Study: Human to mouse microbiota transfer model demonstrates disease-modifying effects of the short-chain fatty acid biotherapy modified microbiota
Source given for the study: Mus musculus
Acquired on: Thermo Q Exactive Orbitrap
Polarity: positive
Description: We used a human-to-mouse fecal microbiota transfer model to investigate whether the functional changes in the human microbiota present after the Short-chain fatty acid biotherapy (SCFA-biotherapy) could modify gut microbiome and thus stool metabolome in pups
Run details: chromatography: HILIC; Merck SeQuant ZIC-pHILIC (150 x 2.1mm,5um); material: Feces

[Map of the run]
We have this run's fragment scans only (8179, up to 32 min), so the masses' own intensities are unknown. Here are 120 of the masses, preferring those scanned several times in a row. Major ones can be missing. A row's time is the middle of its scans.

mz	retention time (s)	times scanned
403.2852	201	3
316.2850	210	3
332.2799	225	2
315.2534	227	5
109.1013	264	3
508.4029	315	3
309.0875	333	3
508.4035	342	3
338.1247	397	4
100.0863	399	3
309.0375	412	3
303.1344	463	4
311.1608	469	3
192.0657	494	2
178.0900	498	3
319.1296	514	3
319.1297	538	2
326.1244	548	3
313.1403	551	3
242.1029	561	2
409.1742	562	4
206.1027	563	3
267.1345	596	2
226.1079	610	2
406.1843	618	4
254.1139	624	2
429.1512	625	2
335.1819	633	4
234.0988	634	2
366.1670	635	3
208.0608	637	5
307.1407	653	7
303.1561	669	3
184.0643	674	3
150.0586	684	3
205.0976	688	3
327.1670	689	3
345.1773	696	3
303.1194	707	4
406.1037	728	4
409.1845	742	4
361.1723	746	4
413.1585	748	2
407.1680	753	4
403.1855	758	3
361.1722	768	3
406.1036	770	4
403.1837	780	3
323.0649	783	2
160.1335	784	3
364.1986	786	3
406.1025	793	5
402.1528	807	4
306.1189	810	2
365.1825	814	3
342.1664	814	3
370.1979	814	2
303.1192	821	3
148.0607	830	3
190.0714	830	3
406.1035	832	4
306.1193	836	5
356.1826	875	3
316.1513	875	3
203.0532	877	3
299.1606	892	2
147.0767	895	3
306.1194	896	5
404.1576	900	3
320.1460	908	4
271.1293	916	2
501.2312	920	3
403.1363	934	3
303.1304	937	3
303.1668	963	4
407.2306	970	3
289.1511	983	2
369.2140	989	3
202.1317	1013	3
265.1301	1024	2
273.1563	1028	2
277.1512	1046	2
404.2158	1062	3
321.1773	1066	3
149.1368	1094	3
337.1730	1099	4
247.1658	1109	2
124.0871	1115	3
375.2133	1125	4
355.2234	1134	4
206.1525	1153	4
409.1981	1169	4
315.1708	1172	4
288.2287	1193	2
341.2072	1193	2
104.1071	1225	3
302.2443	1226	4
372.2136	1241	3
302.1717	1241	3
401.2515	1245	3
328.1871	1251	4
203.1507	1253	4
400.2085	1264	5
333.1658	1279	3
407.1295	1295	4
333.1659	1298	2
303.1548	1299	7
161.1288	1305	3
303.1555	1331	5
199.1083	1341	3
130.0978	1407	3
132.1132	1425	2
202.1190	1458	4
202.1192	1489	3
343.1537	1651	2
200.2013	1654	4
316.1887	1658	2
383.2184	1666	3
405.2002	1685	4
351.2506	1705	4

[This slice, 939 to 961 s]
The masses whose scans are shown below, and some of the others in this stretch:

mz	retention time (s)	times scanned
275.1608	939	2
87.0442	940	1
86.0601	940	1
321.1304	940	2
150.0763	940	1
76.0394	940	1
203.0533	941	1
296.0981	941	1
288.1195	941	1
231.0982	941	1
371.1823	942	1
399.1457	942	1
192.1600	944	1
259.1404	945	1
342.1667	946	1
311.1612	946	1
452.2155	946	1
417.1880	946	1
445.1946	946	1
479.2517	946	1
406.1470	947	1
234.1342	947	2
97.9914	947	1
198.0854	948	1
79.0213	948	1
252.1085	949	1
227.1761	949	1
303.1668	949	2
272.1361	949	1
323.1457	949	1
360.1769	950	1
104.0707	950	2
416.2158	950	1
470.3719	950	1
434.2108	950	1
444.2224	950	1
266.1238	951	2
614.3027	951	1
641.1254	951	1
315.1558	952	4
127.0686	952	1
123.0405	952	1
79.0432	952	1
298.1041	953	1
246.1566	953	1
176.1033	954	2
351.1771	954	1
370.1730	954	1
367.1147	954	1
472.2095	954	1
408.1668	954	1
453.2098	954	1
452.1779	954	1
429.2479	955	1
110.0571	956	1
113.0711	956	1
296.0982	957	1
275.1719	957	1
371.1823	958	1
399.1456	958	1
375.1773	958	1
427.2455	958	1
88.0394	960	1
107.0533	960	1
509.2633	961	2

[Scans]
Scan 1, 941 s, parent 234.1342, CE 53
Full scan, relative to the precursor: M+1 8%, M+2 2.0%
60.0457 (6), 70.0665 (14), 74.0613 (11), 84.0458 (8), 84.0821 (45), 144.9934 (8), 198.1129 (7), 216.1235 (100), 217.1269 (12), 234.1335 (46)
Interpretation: Best ion formula, uncertain: C10H20NO5+. The call may need more than this one scan. Estimated probability 0.69.
Annotated peaks: 234.1335: precursor | 216.1235: C10H18NO4+ | 198.1129: C10H16NO3+

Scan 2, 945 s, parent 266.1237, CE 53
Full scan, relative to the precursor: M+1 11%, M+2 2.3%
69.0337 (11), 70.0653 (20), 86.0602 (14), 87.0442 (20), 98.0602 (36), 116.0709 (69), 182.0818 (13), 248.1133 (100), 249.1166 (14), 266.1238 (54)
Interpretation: Ion C10H20NO7+, likely [M+H]+ of C10H19NO7; structure open. Estimated probability 0.98. Class: Carboxylic acids and derivatives.
Possible structures for C10H19NO7 [M+H]+ (probability): 1-[(3-carboxypropyl)amino]-1-deoxy-fructofuranose, O=C(O)CCCNCC1(O)OC(CO)C(O)C1O 16% | O=C(O)CCCNCC1(O)OCC(O)C(O)C1O 9% | O=C(O)CCCNC1C(O)OC(CO)C(O)C1O 6% | O=C(O)CCCNCC(=O)C(O)C(O)C(O)CO 4% | O=C(O)CCCNCC1OC(O)(CO)C(O)C1O 3% | something else 62%
Annotated peaks: 266.1238: precursor | 248.1133: C10H18NO6+ | 182.0818: C9H12NO3+ | 116.0709: C5H10NO2+ | 98.0602: C5H8NO+ | 87.0442: C4H7O2+ | 86.0602: C4H8NO+ | 70.0653: C4H8N+ | 69.0337: C4H5O+

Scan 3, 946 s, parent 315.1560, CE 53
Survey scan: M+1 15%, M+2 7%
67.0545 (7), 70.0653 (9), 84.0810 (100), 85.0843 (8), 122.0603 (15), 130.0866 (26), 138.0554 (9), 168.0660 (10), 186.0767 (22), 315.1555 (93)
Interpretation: Ion formula C14H23N2O6+; adduct and structure open. Estimated probability 0.98. Class: Carboxylic acids and derivatives.
Annotated peaks: 315.1555: precursor | 186.0767: C8H12NO4+ | 168.0660: C8H10NO3+ | 138.0554: C7H8NO2+ | 130.0866: C6H12NO2+ | 122.0603: C7H8NO+ | 84.0810: C5H10N+ | 70.0653: C4H8N+ | 67.0545: C5H7+

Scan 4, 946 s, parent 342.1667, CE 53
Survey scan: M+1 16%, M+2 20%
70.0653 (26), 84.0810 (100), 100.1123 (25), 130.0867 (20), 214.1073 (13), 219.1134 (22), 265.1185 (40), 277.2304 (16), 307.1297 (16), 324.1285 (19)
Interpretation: Best ion formula, uncertain: C15H24N3O6+. Estimated probability 0.76.
Annotated peaks: 307.1297: C15H19N2O5+ | 265.1185: C13H17N2O4+ | 219.1134: C12H15N2O2+ | 214.1073: C10H16NO4+ | 130.0867: C6H12NO2+ | 100.1123: C6H14N+ | 84.0810: C5H10N+ | 70.0653: C4H8N+

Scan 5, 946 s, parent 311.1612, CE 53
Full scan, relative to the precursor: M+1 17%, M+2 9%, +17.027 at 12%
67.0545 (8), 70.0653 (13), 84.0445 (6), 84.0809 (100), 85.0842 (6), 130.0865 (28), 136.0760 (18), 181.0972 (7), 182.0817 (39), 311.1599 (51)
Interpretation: Best ion formula, uncertain: C15H23N2O5+. The call may need more than this one scan. Estimated probability 0.75.
Annotated peaks: 311.1599: precursor | 182.0817: C9H12NO3+ | 181.0972: C9H13N2O2+ | 136.0760: C8H10NO+ | 130.0865: C6H12NO2+ | 84.0809: C5H10N+ | 84.0445: C4H6NO+ | 70.0653: C4H8N+ | 67.0545: C5H7+

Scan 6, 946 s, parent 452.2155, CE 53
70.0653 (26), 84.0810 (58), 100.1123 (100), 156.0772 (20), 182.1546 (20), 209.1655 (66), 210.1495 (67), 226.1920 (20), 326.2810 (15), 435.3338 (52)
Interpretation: By mass alone: 156.0772 C6H10N3O2+, 100.1123 C6H14N+, 84.0810 C5H10N+, 70.0653 C4H8N+. Formula: undetermined. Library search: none. The spectrum may be mixed.

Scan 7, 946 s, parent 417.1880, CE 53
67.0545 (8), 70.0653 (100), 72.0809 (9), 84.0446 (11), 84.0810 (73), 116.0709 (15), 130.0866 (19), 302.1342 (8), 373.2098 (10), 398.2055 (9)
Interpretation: By mass alone: 130.0866 C6H12NO2+, 116.0709 C5H10NO2+, 84.0810 C5H10N+, 84.0446 C4H6NO+, 72.0809 C4H10N+, 70.0653 C4H8N+, 67.0545 C5H7+. Candidate ion formulas, none certain: C18H29N2O9+ 0.30. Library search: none. The spectrum may be mixed.

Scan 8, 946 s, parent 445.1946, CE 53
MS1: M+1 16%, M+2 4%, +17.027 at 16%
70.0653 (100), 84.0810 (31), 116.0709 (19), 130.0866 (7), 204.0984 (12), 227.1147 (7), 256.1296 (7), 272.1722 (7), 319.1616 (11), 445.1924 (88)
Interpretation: By mass alone: 130.0866 C6H12NO2+, 116.0709 C5H10NO2+, 84.0810 C5H10N+, 70.0653 C4H8N+. Candidate ion formulas, none certain: C18H29N4O9+ 0.30. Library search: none.

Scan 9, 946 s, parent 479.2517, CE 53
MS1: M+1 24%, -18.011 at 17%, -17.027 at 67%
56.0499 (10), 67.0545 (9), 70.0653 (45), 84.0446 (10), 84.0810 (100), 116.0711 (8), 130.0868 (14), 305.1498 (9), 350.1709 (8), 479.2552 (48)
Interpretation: By mass alone: 130.0868 C6H12NO2+, 116.0711 C5H10NO2+, 84.0810 C5H10N+, 84.0446 C4H6NO+, 70.0653 C4H8N+, 67.0545 C5H7+, 56.0499 C3H6N+. Formula: undetermined. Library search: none.

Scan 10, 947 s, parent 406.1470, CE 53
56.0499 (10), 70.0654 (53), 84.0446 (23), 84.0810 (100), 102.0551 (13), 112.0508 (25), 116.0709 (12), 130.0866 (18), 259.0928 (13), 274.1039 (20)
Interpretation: By mass alone: 130.0866 C6H12NO2+, 116.0709 C5H10NO2+, 112.0508 C4H6N3O+, 102.0551 C4H8NO2+, 84.0810 C5H10N+, 84.0446 C4H6NO+, 70.0654 C4H8N+, 56.0499 C3H6N+. Candidate ion formulas, none certain: C15H24N3O10+ 0.32. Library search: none. The spectrum may be mixed.

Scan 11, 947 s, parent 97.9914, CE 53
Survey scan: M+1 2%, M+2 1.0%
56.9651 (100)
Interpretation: Reads as inorganic or metal-containing ion. Estimated probability 0.80.

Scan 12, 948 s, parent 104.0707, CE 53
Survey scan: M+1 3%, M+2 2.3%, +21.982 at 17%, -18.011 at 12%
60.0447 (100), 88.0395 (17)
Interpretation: Ion formula C4H10NO2+; adduct and structure open. Estimated probability 1.00.
Annotated peaks: 88.0395: C3H6NO2+ | 60.0447: C2H6NO+

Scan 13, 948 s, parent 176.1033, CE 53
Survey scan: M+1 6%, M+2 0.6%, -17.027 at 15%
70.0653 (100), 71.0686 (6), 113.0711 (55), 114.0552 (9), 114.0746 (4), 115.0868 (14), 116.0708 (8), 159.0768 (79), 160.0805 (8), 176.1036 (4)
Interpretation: Level 2: Citrulline | C6H13N3O3 | [M+H]+ | NC(=O)NCCCC(N)C(=O)O. Belongs to Organic acids and derivatives / Carboxylic acids and derivatives.
Annotated peaks: 176.1036: precursor | 159.0768: C6H11N2O3+ | 116.0708: C5H10NO2+ (piece *CCCC(N)C(=O)O) | 115.0868: C5H11N2O+ | 114.0552: C5H8NO2+ | 113.0711: C5H9N2O+ | 70.0653: C4H8N+

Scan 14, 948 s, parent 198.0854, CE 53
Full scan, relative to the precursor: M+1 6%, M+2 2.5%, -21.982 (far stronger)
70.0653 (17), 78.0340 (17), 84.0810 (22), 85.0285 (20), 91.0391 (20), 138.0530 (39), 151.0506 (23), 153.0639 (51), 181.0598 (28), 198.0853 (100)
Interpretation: Losses from the precursor: NH3 to 181.0598, CH3NO to 153.0639. By mass alone: 91.0391 C3H7O3+, 85.0285 C4H5O2+, 70.0653 C4H8N+. Formula: undetermined. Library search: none.

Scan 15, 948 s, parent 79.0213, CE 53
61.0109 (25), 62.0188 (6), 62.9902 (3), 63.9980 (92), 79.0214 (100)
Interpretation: [M+H]+ of C2H6OS: Dimethyl sulfoxide, C[S+](C)[O-]. Estimated probability 0.90. The spectrum may be mixed.
Possible structures for C2H6OS [M+H]+ (probability): Dimethyl sulfoxide, C[S+](C)[O-] 90% | something else 10%
Annotated peaks: 79.0214: precursor | 61.0109: C2H5S+

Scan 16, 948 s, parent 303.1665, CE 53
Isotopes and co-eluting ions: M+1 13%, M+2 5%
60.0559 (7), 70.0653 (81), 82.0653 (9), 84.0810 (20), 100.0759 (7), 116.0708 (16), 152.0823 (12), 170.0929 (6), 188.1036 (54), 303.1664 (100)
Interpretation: Ion C12H23N4O5+, likely [M+H]+ of C12H22N4O5; structure open. Estimated probability 0.94. Class: Carboxylic acids and derivatives.
Annotated peaks: 303.1664: precursor | 188.1036: C7H14N3O3+ | 170.0929: C7H12N3O2+ | 152.0823: C7H10N3O+ | 116.0708: C5H10NO2+ | 100.0759: C5H10NO+ | 84.0810: C5H10N+ | 82.0653: C5H8N+ | 70.0653: C4H8N+

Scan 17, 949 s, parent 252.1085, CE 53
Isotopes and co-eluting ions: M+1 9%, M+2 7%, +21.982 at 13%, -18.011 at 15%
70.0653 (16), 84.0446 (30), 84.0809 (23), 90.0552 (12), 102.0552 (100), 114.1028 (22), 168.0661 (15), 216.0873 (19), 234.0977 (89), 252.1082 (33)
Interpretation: Ion C9H18NO7+, likely [M+H]+ of C9H17NO7; structure open. Estimated probability 0.96. Class: Carboxylic acids and derivatives.
Annotated peaks: 252.1082: precursor | 234.0977: C9H16NO6+ | 216.0873: C9H14NO5+ | 168.0661: C8H10NO3+ | 102.0552: C4H8NO2+ | 90.0552: C3H8NO2+ | 84.0809: C5H10N+ | 84.0446: C4H6NO+ | 70.0653: C4H8N+

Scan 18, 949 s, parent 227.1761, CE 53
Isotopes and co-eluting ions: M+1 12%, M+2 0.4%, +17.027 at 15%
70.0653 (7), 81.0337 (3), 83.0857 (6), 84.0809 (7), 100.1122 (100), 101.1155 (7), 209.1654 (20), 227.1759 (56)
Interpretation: Ion formula C12H23N2O2+; adduct and structure open. Estimated probability 1.00.
Annotated peaks: 227.1759: precursor | 209.1654: C12H21N2O+ | 100.1122: C6H14N+ | 84.0809: C5H10N+ | 83.0857: C6H11+ | 70.0653: C4H8N+

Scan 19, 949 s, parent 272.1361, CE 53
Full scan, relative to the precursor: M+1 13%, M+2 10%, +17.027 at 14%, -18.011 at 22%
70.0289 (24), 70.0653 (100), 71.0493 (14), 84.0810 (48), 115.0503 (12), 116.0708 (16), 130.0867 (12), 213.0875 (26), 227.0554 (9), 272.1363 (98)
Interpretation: Ion C10H18N5O4+, likely [M+H]+ of C10H17N5O4; structure open. Estimated probability 0.88. Class: Carboxylic acids and derivatives.
Annotated peaks: 272.1363: precursor | 213.0875: C9H13N2O4+ | 130.0867: C6H12NO2+ | 116.0708: C5H10NO2+ | 115.0503: C4H7N2O2+ | 84.0810: C5H10N+ | 71.0493: C4H7O+ | 70.0653: C4H8N+ | 70.0289: C3H4NO+

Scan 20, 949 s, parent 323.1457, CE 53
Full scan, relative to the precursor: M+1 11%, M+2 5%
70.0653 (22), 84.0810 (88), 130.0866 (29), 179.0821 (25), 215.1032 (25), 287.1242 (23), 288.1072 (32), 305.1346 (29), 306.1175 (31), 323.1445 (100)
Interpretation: Ion C12H23N2O8+, likely [M+H]+ of C12H22N2O8; structure open. Estimated probability 0.85.
Annotated peaks: 323.1445: precursor | 305.1346: C12H21N2O7+ | 287.1242: C12H19N2O6+ | 215.1032: C9H15N2O4+ | 179.0821: C9H11N2O2+ | 130.0866: C6H12NO2+ | 84.0810: C5H10N+ | 70.0653: C4H8N+

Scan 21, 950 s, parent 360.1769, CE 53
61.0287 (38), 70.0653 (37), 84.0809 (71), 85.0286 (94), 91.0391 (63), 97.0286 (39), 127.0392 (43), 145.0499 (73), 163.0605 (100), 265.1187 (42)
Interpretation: Best ion formula, uncertain: C15H26N3O7+. This ion alone may not settle the call. Estimated probability 0.72. The spectrum may be mixed.
Annotated peaks: 265.1187: C13H17N2O4+ | 163.0605: C6H11O5+ | 145.0499: C6H9O4+ | 127.0392: C6H7O3+ | 97.0286: C5H5O2+ | 91.0391: C3H7O3+ | 85.0286: C4H5O2+ | 84.0809: C5H10N+ | 70.0653: C4H8N+ | 61.0287: C2H5O2+

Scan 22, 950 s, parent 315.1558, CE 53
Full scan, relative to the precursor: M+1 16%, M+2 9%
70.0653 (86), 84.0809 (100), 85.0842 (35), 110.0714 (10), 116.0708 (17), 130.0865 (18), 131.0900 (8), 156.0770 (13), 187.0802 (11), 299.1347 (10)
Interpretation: Best ion formula, uncertain: C14H23N2O6+. Estimated probability 0.57.
Annotated peaks: 130.0865: C6H12NO2+ | 116.0708: C5H10NO2+ | 84.0809: C5H10N+ | 70.0653: C4H8N+

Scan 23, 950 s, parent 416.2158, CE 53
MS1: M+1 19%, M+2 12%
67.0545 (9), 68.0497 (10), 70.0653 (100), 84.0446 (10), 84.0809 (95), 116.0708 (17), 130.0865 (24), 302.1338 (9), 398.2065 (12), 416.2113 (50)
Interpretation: By mass alone: 130.0865 C6H12NO2+, 116.0708 C5H10NO2+, 84.0809 C5H10N+, 84.0446 C4H6NO+, 70.0653 C4H8N+, 68.0497 C4H6N+, 67.0545 C5H7+. Candidate ion formulas, none certain: C20H31N3NaO5+ 0.08. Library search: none.

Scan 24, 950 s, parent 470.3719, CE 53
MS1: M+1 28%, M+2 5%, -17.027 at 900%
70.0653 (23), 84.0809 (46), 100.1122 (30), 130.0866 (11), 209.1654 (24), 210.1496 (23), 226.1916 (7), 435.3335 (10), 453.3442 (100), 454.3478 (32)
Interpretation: Losses from the precursor: NH3 to 453.3442. By mass alone: 130.0866 C6H12NO2+, 100.1122 C6H14N+, 84.0809 C5H10N+, 70.0653 C4H8N+. Formula: undetermined. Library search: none.

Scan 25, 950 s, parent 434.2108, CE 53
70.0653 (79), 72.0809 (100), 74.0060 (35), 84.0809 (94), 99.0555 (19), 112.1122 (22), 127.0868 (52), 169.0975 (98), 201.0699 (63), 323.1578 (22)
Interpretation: By mass alone: 169.0975 C8H13N2O2+, 127.0868 C6H11N2O+, 112.1122 C7H14N+, 99.0555 C4H7N2O+, 84.0809 C5H10N+, 72.0809 C4H10N+, 70.0653 C4H8N+. Candidate ion formulas, none certain: C22H32N3O4S+ 0.09. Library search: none. The spectrum may be mixed.

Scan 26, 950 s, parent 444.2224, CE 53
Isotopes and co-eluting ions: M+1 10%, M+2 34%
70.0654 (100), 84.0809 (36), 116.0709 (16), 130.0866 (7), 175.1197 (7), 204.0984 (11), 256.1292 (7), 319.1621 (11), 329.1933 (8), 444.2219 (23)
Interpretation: By mass alone: 130.0866 C6H12NO2+, 116.0709 C5H10NO2+, 84.0809 C5H10N+, 70.0654 C4H8N+. Formula: undetermined. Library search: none.

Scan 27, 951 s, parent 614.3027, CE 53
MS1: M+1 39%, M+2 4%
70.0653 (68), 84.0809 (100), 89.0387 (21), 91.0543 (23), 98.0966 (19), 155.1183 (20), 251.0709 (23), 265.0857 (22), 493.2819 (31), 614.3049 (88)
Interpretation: By mass alone: 155.1183 C8H15N2O+, 98.0966 C6H12N+, 91.0543 C7H7+, 89.0387 C7H5+, 84.0809 C5H10N+, 70.0653 C4H8N+. Formula: undetermined. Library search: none.

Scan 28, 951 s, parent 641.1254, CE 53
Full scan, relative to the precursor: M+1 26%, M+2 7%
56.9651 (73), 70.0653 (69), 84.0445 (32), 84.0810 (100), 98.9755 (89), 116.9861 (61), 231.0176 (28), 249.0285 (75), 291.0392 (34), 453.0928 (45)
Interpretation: By mass alone: 84.0810 C5H10N+, 84.0445 C4H6NO+, 70.0653 C4H8N+. Formula: undetermined. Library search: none.

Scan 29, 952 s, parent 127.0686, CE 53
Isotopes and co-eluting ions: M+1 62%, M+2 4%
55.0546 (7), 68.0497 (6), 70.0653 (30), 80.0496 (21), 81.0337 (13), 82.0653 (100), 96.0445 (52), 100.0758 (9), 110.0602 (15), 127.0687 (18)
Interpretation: Formula: undetermined. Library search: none.

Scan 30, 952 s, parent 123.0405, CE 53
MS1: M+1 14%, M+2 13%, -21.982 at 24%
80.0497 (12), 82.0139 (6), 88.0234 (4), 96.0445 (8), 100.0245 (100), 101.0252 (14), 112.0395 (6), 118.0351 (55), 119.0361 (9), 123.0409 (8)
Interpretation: Likely magnesium adduct ion: MgC4H7N2O+. Estimated probability 0.90.

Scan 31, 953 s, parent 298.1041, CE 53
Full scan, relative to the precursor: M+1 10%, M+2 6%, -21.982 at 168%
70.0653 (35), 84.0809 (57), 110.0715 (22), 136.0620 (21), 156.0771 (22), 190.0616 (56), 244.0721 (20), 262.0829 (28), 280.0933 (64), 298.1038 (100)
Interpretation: Losses from the precursor: H2O to 280.0933, 2 H2O to 262.0829, 3 H2O to 244.0721. By mass alone: 156.0771 C6H10N3O2+, 136.0620 C5H6N5+, 110.0715 C5H8N3+, 84.0809 C5H10N+, 70.0653 C4H8N+. Formula: undetermined. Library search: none.

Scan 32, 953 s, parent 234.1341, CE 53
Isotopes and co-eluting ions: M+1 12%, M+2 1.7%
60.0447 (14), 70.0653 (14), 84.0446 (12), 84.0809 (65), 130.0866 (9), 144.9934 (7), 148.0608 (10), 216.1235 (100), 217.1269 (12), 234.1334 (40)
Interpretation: Ion C10H20NO5+, likely [M+H]+ of C10H19NO5; structure open. Estimated probability 0.91.
Annotated peaks: 234.1334: precursor | 216.1235: C10H18NO4+ | 148.0608: C5H10NO4+ | 130.0866: C6H12NO2+ | 84.0809: C5H10N+ | 84.0446: C4H6NO+ | 70.0653: C4H8N+ | 60.0447: C2H6NO+

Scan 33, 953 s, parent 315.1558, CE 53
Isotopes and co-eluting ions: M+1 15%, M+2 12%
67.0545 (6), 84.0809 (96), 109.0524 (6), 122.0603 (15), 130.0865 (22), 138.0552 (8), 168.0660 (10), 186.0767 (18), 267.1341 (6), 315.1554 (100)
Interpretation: Ion formula C14H23N2O6+; adduct and structure open. Estimated probability 0.98. Class: Carboxylic acids and derivatives.
Annotated peaks: 315.1554: precursor | 267.1341: C13H19N2O4+ | 186.0767: C8H12NO4+ | 168.0660: C8H10NO3+ | 138.0552: C7H8NO2+ | 130.0865: C6H12NO2+ | 122.0603: C7H8NO+ | 84.0809: C5H10N+ | 67.0545: C5H7+

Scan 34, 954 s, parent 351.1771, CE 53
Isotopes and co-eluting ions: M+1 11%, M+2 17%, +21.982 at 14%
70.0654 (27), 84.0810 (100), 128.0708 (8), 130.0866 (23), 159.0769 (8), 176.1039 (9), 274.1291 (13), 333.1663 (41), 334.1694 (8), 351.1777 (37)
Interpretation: Ion C14H27N2O8+, likely [M+H]+ of C14H26N2O8; structure open. Estimated probability 0.76.
Annotated peaks: 351.1777: precursor | 333.1663: C14H25N2O7+ | 274.1291: C12H20NO6+ | 159.0769: C6H11N2O3+ | 130.0866: C6H12NO2+ | 128.0708: C6H10NO2+ | 84.0810: C5H10N+ | 70.0654: C4H8N+

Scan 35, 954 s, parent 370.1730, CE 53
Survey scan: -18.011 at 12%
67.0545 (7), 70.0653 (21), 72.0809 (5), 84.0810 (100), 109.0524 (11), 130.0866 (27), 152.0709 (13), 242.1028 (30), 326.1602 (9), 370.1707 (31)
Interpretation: By mass alone: 152.0709 C8H10NO2+, 130.0866 C6H12NO2+, 84.0810 C5H10N+, 72.0809 C4H10N+, 70.0653 C4H8N+, 67.0545 C5H7+. Formula: undetermined. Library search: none.

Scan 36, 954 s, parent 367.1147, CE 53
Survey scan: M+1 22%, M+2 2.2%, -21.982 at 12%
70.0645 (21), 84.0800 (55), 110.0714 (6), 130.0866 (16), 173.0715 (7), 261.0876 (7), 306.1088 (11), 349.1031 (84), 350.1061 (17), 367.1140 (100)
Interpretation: Losses from the precursor: H2O to 349.1031. By mass alone: 130.0866 C6H12NO2+, 110.0714 C5H8N3+. Formula: undetermined. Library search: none.

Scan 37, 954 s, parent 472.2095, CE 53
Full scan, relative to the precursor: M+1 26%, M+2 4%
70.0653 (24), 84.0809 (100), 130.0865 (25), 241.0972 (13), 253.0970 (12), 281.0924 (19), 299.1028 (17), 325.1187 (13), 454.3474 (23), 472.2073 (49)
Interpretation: Best ion formula, uncertain: C24H30N3O7+. The call may need more than this one scan. Estimated probability 0.74.
Annotated peaks: 472.2073: precursor | 325.1187: C18H17N2O4+ | 299.1028: C16H15N2O4+ | 281.0924: C16H13N2O3+ | 253.0970: C15H13N2O2+ | 241.0972: C14H13N2O2+ | 130.0865: C6H12NO2+ | 84.0809: C5H10N+ | 70.0653: C4H8N+

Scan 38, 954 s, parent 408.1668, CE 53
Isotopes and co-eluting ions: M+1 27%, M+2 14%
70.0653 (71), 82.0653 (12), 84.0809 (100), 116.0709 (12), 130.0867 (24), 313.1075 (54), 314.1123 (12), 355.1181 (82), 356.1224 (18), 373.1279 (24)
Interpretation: By mass alone: 130.0867 C6H12NO2+, 116.0709 C5H10NO2+, 84.0809 C5H10N+, 82.0653 C5H8N+, 70.0653 C4H8N+. Candidate ion formulas, none certain: C20H26NO8+ 0.45. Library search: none.

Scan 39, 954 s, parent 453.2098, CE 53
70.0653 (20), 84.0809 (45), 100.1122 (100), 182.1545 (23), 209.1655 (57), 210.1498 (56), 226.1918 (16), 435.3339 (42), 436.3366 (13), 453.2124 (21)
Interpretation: By mass alone: 100.1122 C6H14N+, 84.0809 C5H10N+, 70.0653 C4H8N+. Formula: undetermined. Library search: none. The spectrum may be mixed.

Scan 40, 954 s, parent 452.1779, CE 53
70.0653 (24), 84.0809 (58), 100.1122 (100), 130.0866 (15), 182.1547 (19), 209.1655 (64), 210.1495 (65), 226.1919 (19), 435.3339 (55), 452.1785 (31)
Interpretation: By mass alone: 130.0866 C6H12NO2+, 100.1122 C6H14N+, 84.0809 C5H10N+, 70.0653 C4H8N+. Formula: undetermined. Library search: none. The spectrum may be mixed.

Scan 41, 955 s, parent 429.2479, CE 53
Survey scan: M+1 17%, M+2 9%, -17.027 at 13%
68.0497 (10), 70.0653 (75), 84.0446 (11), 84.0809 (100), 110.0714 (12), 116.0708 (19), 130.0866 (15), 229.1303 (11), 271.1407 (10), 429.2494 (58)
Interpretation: By mass alone: 130.0866 C6H12NO2+, 116.0708 C5H10NO2+, 110.0714 C5H8N3+, 84.0809 C5H10N+, 84.0446 C4H6NO+, 70.0653 C4H8N+, 68.0497 C4H6N+. Candidate ion formulas, none certain: C21H34N4NaO4+ 0.21. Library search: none.

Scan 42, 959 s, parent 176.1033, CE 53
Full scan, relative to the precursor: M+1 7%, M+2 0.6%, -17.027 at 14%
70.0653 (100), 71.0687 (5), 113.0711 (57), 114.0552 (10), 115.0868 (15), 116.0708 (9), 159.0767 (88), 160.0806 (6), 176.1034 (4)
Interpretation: Putatively Citrulline (C6H13N3O3, [M+H]+): NC(=O)NCCCC(N)C(=O)O. Belongs to Organic acids and derivatives > Carboxylic acids and derivatives.
Annotated peaks: 176.1034: precursor | 159.0767: C6H11N2O3+ | 116.0708: C5H10NO2+ (piece *CCCC(N)C(=O)O) | 115.0868: C5H11N2O+ | 114.0552: C5H8NO2+ | 113.0711: C5H9N2O+ | 70.0653: C4H8N+

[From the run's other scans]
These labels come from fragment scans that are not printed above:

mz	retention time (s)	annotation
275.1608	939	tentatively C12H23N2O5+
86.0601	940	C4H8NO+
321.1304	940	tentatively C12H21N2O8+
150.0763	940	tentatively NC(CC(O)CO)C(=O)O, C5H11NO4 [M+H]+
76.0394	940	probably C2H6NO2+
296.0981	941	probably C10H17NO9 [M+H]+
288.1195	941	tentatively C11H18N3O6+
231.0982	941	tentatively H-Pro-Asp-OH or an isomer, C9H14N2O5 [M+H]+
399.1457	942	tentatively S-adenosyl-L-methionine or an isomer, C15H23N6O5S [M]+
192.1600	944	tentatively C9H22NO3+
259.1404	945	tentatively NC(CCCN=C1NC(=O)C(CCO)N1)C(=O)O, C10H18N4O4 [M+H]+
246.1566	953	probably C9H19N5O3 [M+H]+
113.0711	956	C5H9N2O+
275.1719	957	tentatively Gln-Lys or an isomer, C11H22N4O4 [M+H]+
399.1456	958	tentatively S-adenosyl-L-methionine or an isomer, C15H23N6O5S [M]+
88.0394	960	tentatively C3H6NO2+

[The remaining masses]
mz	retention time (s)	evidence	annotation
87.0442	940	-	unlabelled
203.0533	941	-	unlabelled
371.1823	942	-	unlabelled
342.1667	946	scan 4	tentatively C15H24N3O6+
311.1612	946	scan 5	tentatively C15H23N2O5+
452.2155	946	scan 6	unlabelled
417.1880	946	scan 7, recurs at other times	unlabelled (perhaps background, or a peak's tail)
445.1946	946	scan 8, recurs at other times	unlabelled (perhaps background, or a peak's tail)
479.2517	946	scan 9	unlabelled
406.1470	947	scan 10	unlabelled
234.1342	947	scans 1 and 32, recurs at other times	probably C10H19NO5 [M+H]+ (perhaps background, or a peak's tail)
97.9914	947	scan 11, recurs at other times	probably an inorganic or metal-containing ion (perhaps background, or a peak's tail)
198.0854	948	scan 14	unlabelled
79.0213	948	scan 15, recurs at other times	Dimethyl sulfoxide, C2H6OS [M+H]+ (the spectrum may be mixed), usually a lab contaminant (perhaps background, or a peak's tail)
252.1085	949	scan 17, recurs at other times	probably C9H17NO7 [M+H]+ (perhaps background, or a peak's tail)
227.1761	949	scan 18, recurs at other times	C12H23N2O2+ (perhaps background, or a peak's tail)
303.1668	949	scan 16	probably C12H22N4O5 [M+H]+
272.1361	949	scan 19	probably C10H17N5O4 [M+H]+
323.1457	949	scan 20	probably C12H22N2O8 [M+H]+
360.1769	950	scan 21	tentatively C15H26N3O7+ (the spectrum may be mixed)
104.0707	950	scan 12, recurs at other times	C4H10NO2+ (perhaps background, or a peak's tail)
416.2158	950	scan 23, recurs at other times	unlabelled (perhaps background, or a peak's tail)
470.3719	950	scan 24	unlabelled
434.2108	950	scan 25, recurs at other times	unlabelled (perhaps background, or a peak's tail)
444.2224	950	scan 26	unlabelled
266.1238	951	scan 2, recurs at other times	probably C10H19NO7 [M+H]+ (perhaps background, or a peak's tail)
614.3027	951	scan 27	unlabelled
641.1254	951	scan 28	unlabelled
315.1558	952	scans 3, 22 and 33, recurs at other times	C14H23N2O6+ (perhaps background, or a peak's tail)
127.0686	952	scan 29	unlabelled
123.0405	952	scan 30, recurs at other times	probably a magnesium adduct ion (perhaps background, or a peak's tail)
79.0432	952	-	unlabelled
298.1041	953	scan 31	unlabelled
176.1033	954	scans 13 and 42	putatively Citrulline, C6H13N3O3 [M+H]+
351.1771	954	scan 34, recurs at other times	probably C14H26N2O8 [M+H]+ (perhaps background, or a peak's tail)
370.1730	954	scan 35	unlabelled
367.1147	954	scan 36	unlabelled
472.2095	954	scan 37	tentatively C24H30N3O7+
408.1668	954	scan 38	unlabelled
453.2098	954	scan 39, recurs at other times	unlabelled (perhaps background, or a peak's tail)
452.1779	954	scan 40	unlabelled
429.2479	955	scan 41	unlabelled
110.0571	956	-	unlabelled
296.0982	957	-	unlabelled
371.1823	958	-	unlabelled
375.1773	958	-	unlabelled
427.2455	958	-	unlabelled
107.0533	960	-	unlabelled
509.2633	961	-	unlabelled